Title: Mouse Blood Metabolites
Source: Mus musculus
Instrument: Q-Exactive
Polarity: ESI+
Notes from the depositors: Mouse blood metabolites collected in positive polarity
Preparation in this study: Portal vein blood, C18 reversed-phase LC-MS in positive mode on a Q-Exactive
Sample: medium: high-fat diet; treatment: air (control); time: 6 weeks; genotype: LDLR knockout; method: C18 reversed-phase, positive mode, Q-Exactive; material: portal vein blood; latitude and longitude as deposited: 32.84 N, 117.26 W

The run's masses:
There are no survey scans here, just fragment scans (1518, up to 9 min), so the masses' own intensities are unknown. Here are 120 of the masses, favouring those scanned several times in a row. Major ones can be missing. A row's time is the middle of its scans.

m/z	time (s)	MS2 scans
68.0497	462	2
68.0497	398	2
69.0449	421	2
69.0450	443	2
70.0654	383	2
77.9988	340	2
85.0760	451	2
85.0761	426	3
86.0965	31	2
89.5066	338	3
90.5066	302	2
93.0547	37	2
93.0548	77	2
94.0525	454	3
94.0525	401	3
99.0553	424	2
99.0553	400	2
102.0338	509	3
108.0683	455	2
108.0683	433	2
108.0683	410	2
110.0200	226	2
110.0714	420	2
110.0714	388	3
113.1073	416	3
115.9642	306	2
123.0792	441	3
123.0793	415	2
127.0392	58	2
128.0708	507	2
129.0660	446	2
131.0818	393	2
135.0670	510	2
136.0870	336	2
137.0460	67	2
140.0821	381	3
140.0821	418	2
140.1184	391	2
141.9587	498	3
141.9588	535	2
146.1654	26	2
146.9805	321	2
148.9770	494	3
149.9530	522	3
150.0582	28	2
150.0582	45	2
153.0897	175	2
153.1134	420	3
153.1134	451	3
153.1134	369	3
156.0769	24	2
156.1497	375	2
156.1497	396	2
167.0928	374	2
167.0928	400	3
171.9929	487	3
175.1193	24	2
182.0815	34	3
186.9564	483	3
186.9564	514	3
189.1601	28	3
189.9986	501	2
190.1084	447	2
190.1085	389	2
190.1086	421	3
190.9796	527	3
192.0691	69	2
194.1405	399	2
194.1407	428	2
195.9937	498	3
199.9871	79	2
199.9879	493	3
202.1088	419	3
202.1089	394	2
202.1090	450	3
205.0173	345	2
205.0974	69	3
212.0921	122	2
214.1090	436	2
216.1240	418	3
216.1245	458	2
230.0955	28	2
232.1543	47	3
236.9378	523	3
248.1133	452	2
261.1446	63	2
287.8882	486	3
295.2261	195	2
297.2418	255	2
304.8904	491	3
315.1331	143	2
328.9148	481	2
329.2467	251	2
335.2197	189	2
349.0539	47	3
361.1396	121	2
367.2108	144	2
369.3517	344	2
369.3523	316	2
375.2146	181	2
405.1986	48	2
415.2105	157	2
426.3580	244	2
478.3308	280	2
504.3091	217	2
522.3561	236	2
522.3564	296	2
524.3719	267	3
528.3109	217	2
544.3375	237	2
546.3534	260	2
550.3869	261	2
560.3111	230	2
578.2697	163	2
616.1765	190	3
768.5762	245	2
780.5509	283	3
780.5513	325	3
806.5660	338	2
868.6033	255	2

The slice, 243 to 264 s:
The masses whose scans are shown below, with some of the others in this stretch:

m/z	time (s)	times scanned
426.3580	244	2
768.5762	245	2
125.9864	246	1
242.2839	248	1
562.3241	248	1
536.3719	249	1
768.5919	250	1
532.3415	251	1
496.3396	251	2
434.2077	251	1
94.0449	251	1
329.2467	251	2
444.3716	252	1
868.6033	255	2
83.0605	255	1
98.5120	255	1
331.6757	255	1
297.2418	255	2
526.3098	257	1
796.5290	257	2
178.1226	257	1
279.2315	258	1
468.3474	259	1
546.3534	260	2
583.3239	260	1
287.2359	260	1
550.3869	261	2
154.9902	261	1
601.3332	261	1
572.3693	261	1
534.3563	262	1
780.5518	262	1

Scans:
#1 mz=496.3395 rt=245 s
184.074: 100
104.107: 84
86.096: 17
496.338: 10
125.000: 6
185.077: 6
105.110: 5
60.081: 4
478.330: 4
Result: Level 3: LPC 16:0 | C24H50NO7P | [M+H]+.
Fragment ions:
- 496.338: precursor
- 478.330: C24H49NO6P+
- 184.074: C5H15NO4P+
- 125.000: C2H6O4P+
- 104.107: C5H14NO+
- 86.096: C5H12N+
- 60.081: C3H10N+

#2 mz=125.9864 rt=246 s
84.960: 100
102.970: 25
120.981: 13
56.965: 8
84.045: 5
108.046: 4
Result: Probably not a sample metabolite as such: calcium adduct ion, CaC3H4NO2+. Confidence 0.65.

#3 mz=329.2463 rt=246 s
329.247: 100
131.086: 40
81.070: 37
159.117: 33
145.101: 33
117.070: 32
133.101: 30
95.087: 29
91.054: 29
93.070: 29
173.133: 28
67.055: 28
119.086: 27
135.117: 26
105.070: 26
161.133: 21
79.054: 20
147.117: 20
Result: The ion is C22H33O2+. Confidence 1.00.
Fragment ions:
- 329.247: precursor
- 173.133: C13H17+
- 161.133: C12H17+
- 159.117: C12H15+
- 147.117: C11H15+
- 145.101: C11H13+
- 135.117: C10H15+
- 133.101: C10H13+
- 131.086: C10H11+
- 119.086: C9H11+
- 117.070: C9H9+
- 105.070: C8H9+
- 95.087: C7H11+
- 93.070: C7H9+
- 91.054: C7H7+
- 81.070: C6H9+
- 79.054: C6H7+
- 67.055: C5H7+

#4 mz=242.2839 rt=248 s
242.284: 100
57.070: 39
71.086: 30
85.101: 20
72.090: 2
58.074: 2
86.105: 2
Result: The ion is C16H36N+. Confidence 1.00. Class: Organonitrogen compounds.
Fragment ions:
- 242.284: precursor
- 85.101: C6H13+
- 71.086: C5H11+
- 57.070: C4H9+

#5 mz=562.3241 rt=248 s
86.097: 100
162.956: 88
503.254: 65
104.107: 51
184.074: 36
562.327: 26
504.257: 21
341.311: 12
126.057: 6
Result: Probably LPC 18:0, C26H54NO7P, as [M+K]+. Confidence 0.76.
Fragment ions:
- 562.327: precursor
- 503.254: C23H45KO7P+
- 341.311: C24H39N+•
- 162.956: C2H5KO4P+
- 104.107: C5H14NO+
- 86.097: C5H12N+

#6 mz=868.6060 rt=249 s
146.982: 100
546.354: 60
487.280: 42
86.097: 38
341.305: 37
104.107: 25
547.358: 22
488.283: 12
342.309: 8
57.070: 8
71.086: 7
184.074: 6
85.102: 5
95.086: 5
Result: Fragments with one fitting formula: 104.107 C5H14NO+, 86.097 C5H12N+, 85.102 C6H13+, 71.086 C5H11+, 57.070 C4H9+.

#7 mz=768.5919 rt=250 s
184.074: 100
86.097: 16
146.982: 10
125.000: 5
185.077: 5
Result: The ion is C44H83NO7P+. Confidence 0.96. Class: Glycerophospholipids.
Fragment ions:
- 184.074: C5H15NO4P+
- 125.000: C2H6O4P+
- 86.097: C5H12N+

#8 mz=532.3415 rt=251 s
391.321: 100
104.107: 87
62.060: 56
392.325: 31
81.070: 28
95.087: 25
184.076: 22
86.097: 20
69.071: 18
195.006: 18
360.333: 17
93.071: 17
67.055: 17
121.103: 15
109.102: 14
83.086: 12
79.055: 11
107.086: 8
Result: The ion is C27H51NO7P+. Confidence 0.94. Class: Glycerophospholipids.
Fragment ions:
- 391.321: C25H43O3+
- 184.076: C12H10NO+
- 109.102: C8H13+
- 107.086: C8H11+
- 104.107: C5H14NO+
- 95.087: C7H11+
- 93.071: C7H9+
- 86.097: C5H12N+
- 83.086: C6H11+
- 81.070: C6H9+
- 79.055: C6H7+
- 69.071: C5H9+
- 67.055: C5H7+
- 62.060: C2H8NO+

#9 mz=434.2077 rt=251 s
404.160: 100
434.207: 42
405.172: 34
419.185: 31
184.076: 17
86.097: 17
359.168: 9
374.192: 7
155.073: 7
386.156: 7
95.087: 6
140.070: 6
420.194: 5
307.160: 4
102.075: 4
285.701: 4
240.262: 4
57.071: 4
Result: Fragments with one fitting formula: 95.087 C7H11+, 86.097 C5H12N+.

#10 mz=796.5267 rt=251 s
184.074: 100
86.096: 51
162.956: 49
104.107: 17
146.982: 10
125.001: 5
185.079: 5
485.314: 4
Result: Fragments with one fitting formula: 104.107 C5H14NO+, 86.096 C5H12N+.

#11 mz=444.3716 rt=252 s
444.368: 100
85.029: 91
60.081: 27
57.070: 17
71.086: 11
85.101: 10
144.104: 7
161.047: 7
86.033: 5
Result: Ion formula probably C25H50NO5+. Confidence 0.65.
Candidates for C25H49NO5 [M+H]+, with the chance of each:
- 0.20 CCCCCCCCCCCCCCCCOCC(=O)OC(CC(=O)[O-])C[N+](C)(C)C (in silico)
- 0.80 none of these
Fragment ions:
- 444.368: precursor
- 85.101: C6H13+
- 85.029: C4H5O2+
- 71.086: C5H11+
- 60.081: C3H10N+
- 57.070: C4H9+

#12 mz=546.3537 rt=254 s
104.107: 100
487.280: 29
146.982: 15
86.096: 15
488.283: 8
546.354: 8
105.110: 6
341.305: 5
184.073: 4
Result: C26H54NNaO7P+; most likely C26H54NO7P as [M+Na]+. No structure assigned. Confidence 0.99. Class: Glycerophospholipids.
Fragment ions:
- 546.354: precursor
- 487.280: C23H45NaO7P+
- 341.305: C21H41O3+
- 146.982: C2H5NaO4P+
- 104.107: C5H14NO+
- 86.096: C5H12N+

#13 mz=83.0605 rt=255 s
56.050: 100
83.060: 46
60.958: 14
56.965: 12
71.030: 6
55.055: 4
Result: [M+H]+ of C4H6N2; best candidate, uncertain: Fomepizole, Cc1cn[nH]c1. Confidence 0.50. Class: Azoles.
Candidates for C4H6N2 [M+H]+, with the chance of each:
- 0.50 Fomepizole, Cc1cn[nH]c1
- 0.07 4-methylimidazole, Cc1cnc[nH]1
- 0.43 none of these
Fragment ions:
- 83.060: precursor
- 56.050: C3H6N+

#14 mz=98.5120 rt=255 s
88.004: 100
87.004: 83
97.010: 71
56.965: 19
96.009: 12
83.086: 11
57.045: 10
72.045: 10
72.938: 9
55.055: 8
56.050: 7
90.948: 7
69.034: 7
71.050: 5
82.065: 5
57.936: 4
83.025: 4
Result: No annotation.

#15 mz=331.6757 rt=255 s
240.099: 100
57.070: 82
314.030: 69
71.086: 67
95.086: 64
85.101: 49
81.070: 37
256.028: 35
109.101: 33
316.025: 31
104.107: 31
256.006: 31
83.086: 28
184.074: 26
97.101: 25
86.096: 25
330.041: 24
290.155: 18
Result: Fragments with one fitting formula: 109.101 C8H13+, 104.107 C5H14NO+, 97.101 C7H13+, 95.086 C7H11+, 86.096 C5H12N+, 85.101 C6H13+, 83.086 C6H11+, 81.070 C6H9+, 71.086 C5H11+, 57.070 C4H9+.

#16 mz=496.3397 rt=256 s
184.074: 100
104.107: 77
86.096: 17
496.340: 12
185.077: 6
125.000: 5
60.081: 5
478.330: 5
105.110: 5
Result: Level 3: LPC 16:0 | C24H50NO7P | [M+H]+.
Fragment ions:
- 496.340: precursor
- 478.330: C24H49NO6P+
- 184.074: C5H15NO4P+
- 125.000: C2H6O4P+
- 104.107: C5H14NO+
- 86.096: C5H12N+
- 60.081: C3H10N+

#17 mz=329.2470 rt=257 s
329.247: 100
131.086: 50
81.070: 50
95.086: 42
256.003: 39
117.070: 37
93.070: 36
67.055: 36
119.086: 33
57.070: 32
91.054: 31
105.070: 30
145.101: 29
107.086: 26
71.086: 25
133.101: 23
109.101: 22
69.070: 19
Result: C20H34NaO2+; most likely C20H34O2 as [M+Na]+. No structure assigned. Confidence 0.73.
Fragment ions:
- 329.247: precursor
- 145.101: C11H13+
- 133.101: C10H13+
- 131.086: C10H11+
- 119.086: C9H11+
- 117.070: C9H9+
- 109.101: C8H13+
- 107.086: C8H11+
- 105.070: C8H9+
- 95.086: C7H11+
- 93.070: C7H9+
- 91.054: C7H7+
- 81.070: C6H9+
- 71.086: C5H11+
- 69.070: C5H9+
- 67.055: C5H7+
- 57.070: C4H9+

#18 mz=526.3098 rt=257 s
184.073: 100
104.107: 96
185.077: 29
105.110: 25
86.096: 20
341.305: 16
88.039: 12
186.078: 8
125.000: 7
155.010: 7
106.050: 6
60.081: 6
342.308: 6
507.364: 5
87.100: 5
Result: A weak lead: LPS 18:0, C24H48NO9P, [M+H]+. Confidence 0.54.
Fragment ions:
- 341.305: C21H41O3+
- 184.073: C5H15NO4P+
- 155.010: C3H8O5P+
- 125.000: C2H6O4P+
- 106.050: C3H8NO3+
- 104.107: C5H14NO+
- 88.039: C3H6NO2+
- 86.096: C5H12N+
- 60.081: C3H10N+

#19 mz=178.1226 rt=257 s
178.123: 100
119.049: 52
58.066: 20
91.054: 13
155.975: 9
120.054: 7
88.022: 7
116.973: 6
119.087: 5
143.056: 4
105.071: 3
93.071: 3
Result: The ion is C11H16NO+. A better scan would help confirm this. Confidence 0.97.
Candidates for C11H16NO [M]+, with the chance of each:
- 0.20 trimethyl(phenacyl)azanium, C[N+](C)(C)CC(=O)c1ccccc1
- 0.16 (3-formylphenyl)methyl-trimethylazanium, C[N+](C)(C)Cc1cccc(C=O)c1
- 0.15 (2-formylphenyl)methyl-trimethylazanium, C[N+](C)(C)Cc1ccccc1C=O
- 0.03 (4-formylphenyl)methyl-trimethylazanium, C[N+](C)(C)Cc1ccc(C=O)cc1
- 0.46 none of these
Fragment ions:
- 178.123: precursor
- 119.049: C8H7O+
- 105.071: C8H9+
- 93.071: C7H9+
- 91.054: C7H7+
- 58.066: C3H8N+

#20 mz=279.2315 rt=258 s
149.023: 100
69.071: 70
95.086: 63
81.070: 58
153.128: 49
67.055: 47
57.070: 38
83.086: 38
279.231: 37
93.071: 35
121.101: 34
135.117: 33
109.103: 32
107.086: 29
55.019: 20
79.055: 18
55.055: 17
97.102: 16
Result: The ion is C18H31O2+. Confidence 1.00. Class: Fatty Acyls.
Fragment ions:
- 279.231: precursor
- 153.128: C10H17O+
- 135.117: C10H15+
- 121.101: C9H13+
- 107.086: C8H11+
- 97.102: C7H13+
- 95.086: C7H11+
- 93.071: C7H9+
- 83.086: C6H11+
- 81.070: C6H9+
- 79.055: C6H7+
- 69.071: C5H9+
- 67.055: C5H7+
- 57.070: C4H9+
- 55.055: C4H7+
- 55.019: C3H3O+

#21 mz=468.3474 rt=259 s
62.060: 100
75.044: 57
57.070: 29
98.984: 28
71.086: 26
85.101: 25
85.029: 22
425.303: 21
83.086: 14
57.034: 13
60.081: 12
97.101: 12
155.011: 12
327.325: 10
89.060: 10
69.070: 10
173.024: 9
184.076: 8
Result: The ion is C23H51NO6P+. Confidence 1.00. Class: Glycerophospholipids.
Fragment ions:
- 425.303: C21H46O6P+
- 327.325: C21H43O2+
- 155.011: C3H8O5P+
- 98.984: H4O4P+
- 97.101: C7H13+
- 85.101: C6H13+
- 85.029: C4H5O2+
- 83.086: C6H11+
- 75.044: C3H7O2+
- 71.086: C5H11+
- 69.070: C5H9+
- 62.060: C2H8NO+
- 60.081: C3H10N+
- 57.070: C4H9+
- 57.034: C3H5O+

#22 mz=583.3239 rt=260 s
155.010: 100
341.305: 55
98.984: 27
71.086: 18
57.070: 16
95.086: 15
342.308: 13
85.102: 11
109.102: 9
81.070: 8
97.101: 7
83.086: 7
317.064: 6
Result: Probably LPI 18:0, C27H53O12P, as [M+H-H2O]+. Confidence 0.80.
Fragment ions:
- 341.305: C21H41O3+
- 155.010: C3H8O5P+
- 109.102: C8H13+
- 98.984: H4O4P+
- 97.101: C7H13+
- 95.086: C7H11+
- 85.102: C6H13+
- 83.086: C6H11+
- 81.070: C6H9+
- 71.086: C5H11+
- 57.070: C4H9+

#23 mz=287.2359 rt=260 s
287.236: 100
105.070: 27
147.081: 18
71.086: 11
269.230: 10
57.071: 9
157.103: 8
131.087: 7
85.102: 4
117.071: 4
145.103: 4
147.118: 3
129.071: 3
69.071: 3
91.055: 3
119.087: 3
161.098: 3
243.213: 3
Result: The ion is C20H31O+. Confidence 1.00.
Candidates for C20H32O2 [M+H-H2O]+, with the chance of each:
- 0.11 4-(4-decylphenyl)butanoic acid, CCCCCCCCCCc1ccc(CCCC(=O)O)cc1
- 0.89 none of these
Fragment ions:
- 287.236: precursor
- 147.081: C10H11O+
- 119.087: C9H11+
- 105.070: C8H9+
- 91.055: C7H7+
- 85.102: C6H13+
- 71.086: C5H11+
- 69.071: C5H9+
- 57.071: C4H9+

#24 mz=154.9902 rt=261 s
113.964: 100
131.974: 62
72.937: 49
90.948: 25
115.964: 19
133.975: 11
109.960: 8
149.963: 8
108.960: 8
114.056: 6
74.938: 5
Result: Reads as inorganic or metal-containing ion. Confidence 0.80.

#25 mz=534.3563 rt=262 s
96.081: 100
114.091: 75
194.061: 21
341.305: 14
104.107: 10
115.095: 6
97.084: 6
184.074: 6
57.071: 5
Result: Ranked ion formulas (unconfirmed): C27H53NO7P+, score 0.66; C34H48NO4+, score 0.18. The first would be C27H52NO7P as [M+H]+. If C27H53NO7P+: fragments: 341.305 C21H41O3+, 194.061 C13H8NO+, 184.074 C5H15NO4P+, 114.091 C6H12NO+, 104.107 C5H14NO+, 96.081 C6H10N+, 57.071 C4H9+.

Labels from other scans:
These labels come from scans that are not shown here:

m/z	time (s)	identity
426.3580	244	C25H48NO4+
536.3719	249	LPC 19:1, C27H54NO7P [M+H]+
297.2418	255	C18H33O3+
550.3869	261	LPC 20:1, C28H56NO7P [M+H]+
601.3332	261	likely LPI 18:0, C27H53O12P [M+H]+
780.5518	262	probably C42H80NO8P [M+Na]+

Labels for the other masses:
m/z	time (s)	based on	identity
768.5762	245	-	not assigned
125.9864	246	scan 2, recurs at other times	probably a calcium adduct ion (perhaps background, or a peak's tail)
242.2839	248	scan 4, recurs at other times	C16H36N+ (perhaps background, or a peak's tail)
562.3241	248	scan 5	likely LPC 18:0, C26H54NO7P [M+K]+
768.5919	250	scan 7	C44H83NO7P+
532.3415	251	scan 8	C27H51NO7P+
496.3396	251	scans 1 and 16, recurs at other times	LPC 16:0, C24H50NO7P [M+H]+ (perhaps background, or a peak's tail)
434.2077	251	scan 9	not assigned
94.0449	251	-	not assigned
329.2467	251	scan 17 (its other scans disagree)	probably C20H34O2 [M+Na]+
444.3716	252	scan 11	tentatively C25H50NO5+
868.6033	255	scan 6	not assigned
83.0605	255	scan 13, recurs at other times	tentatively Fomepizole, C4H6N2 [M+H]+ (perhaps background, or a peak's tail)
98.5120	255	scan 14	not assigned
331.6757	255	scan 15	not assigned
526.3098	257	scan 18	tentatively LPS 18:0, C24H48NO9P [M+H]+
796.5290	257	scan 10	not assigned
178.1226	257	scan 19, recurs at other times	probably C11H16NO+ (perhaps background, or a peak's tail)
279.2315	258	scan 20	C18H31O2+
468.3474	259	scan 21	C23H51NO6P+
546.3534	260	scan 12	probably C26H54NO7P [M+Na]+
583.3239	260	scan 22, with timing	probably [M+H-H2O]+ of the molecule that gives 601.3332 (likely LPI 18:0)
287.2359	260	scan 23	C20H31O+
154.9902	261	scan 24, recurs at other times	probably an inorganic or metal-containing ion (perhaps background, or a peak's tail)
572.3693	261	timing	probably [M+Na]+ of the molecule that gives 550.3869 (LPC 20:1)
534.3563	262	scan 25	not assigned

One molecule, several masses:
- At 261 s, 2 masses probably come from one molecule, LPC 20:1 (C28H56NO7P): 550.3869 [M+H]+ and 572.3693 [M+Na]+.
- At 261 s, 2 masses probably come from one molecule, likely LPI 18:0 (C27H53O12P): 601.3332 [M+H]+ and 583.3239 [M+H-H2O]+.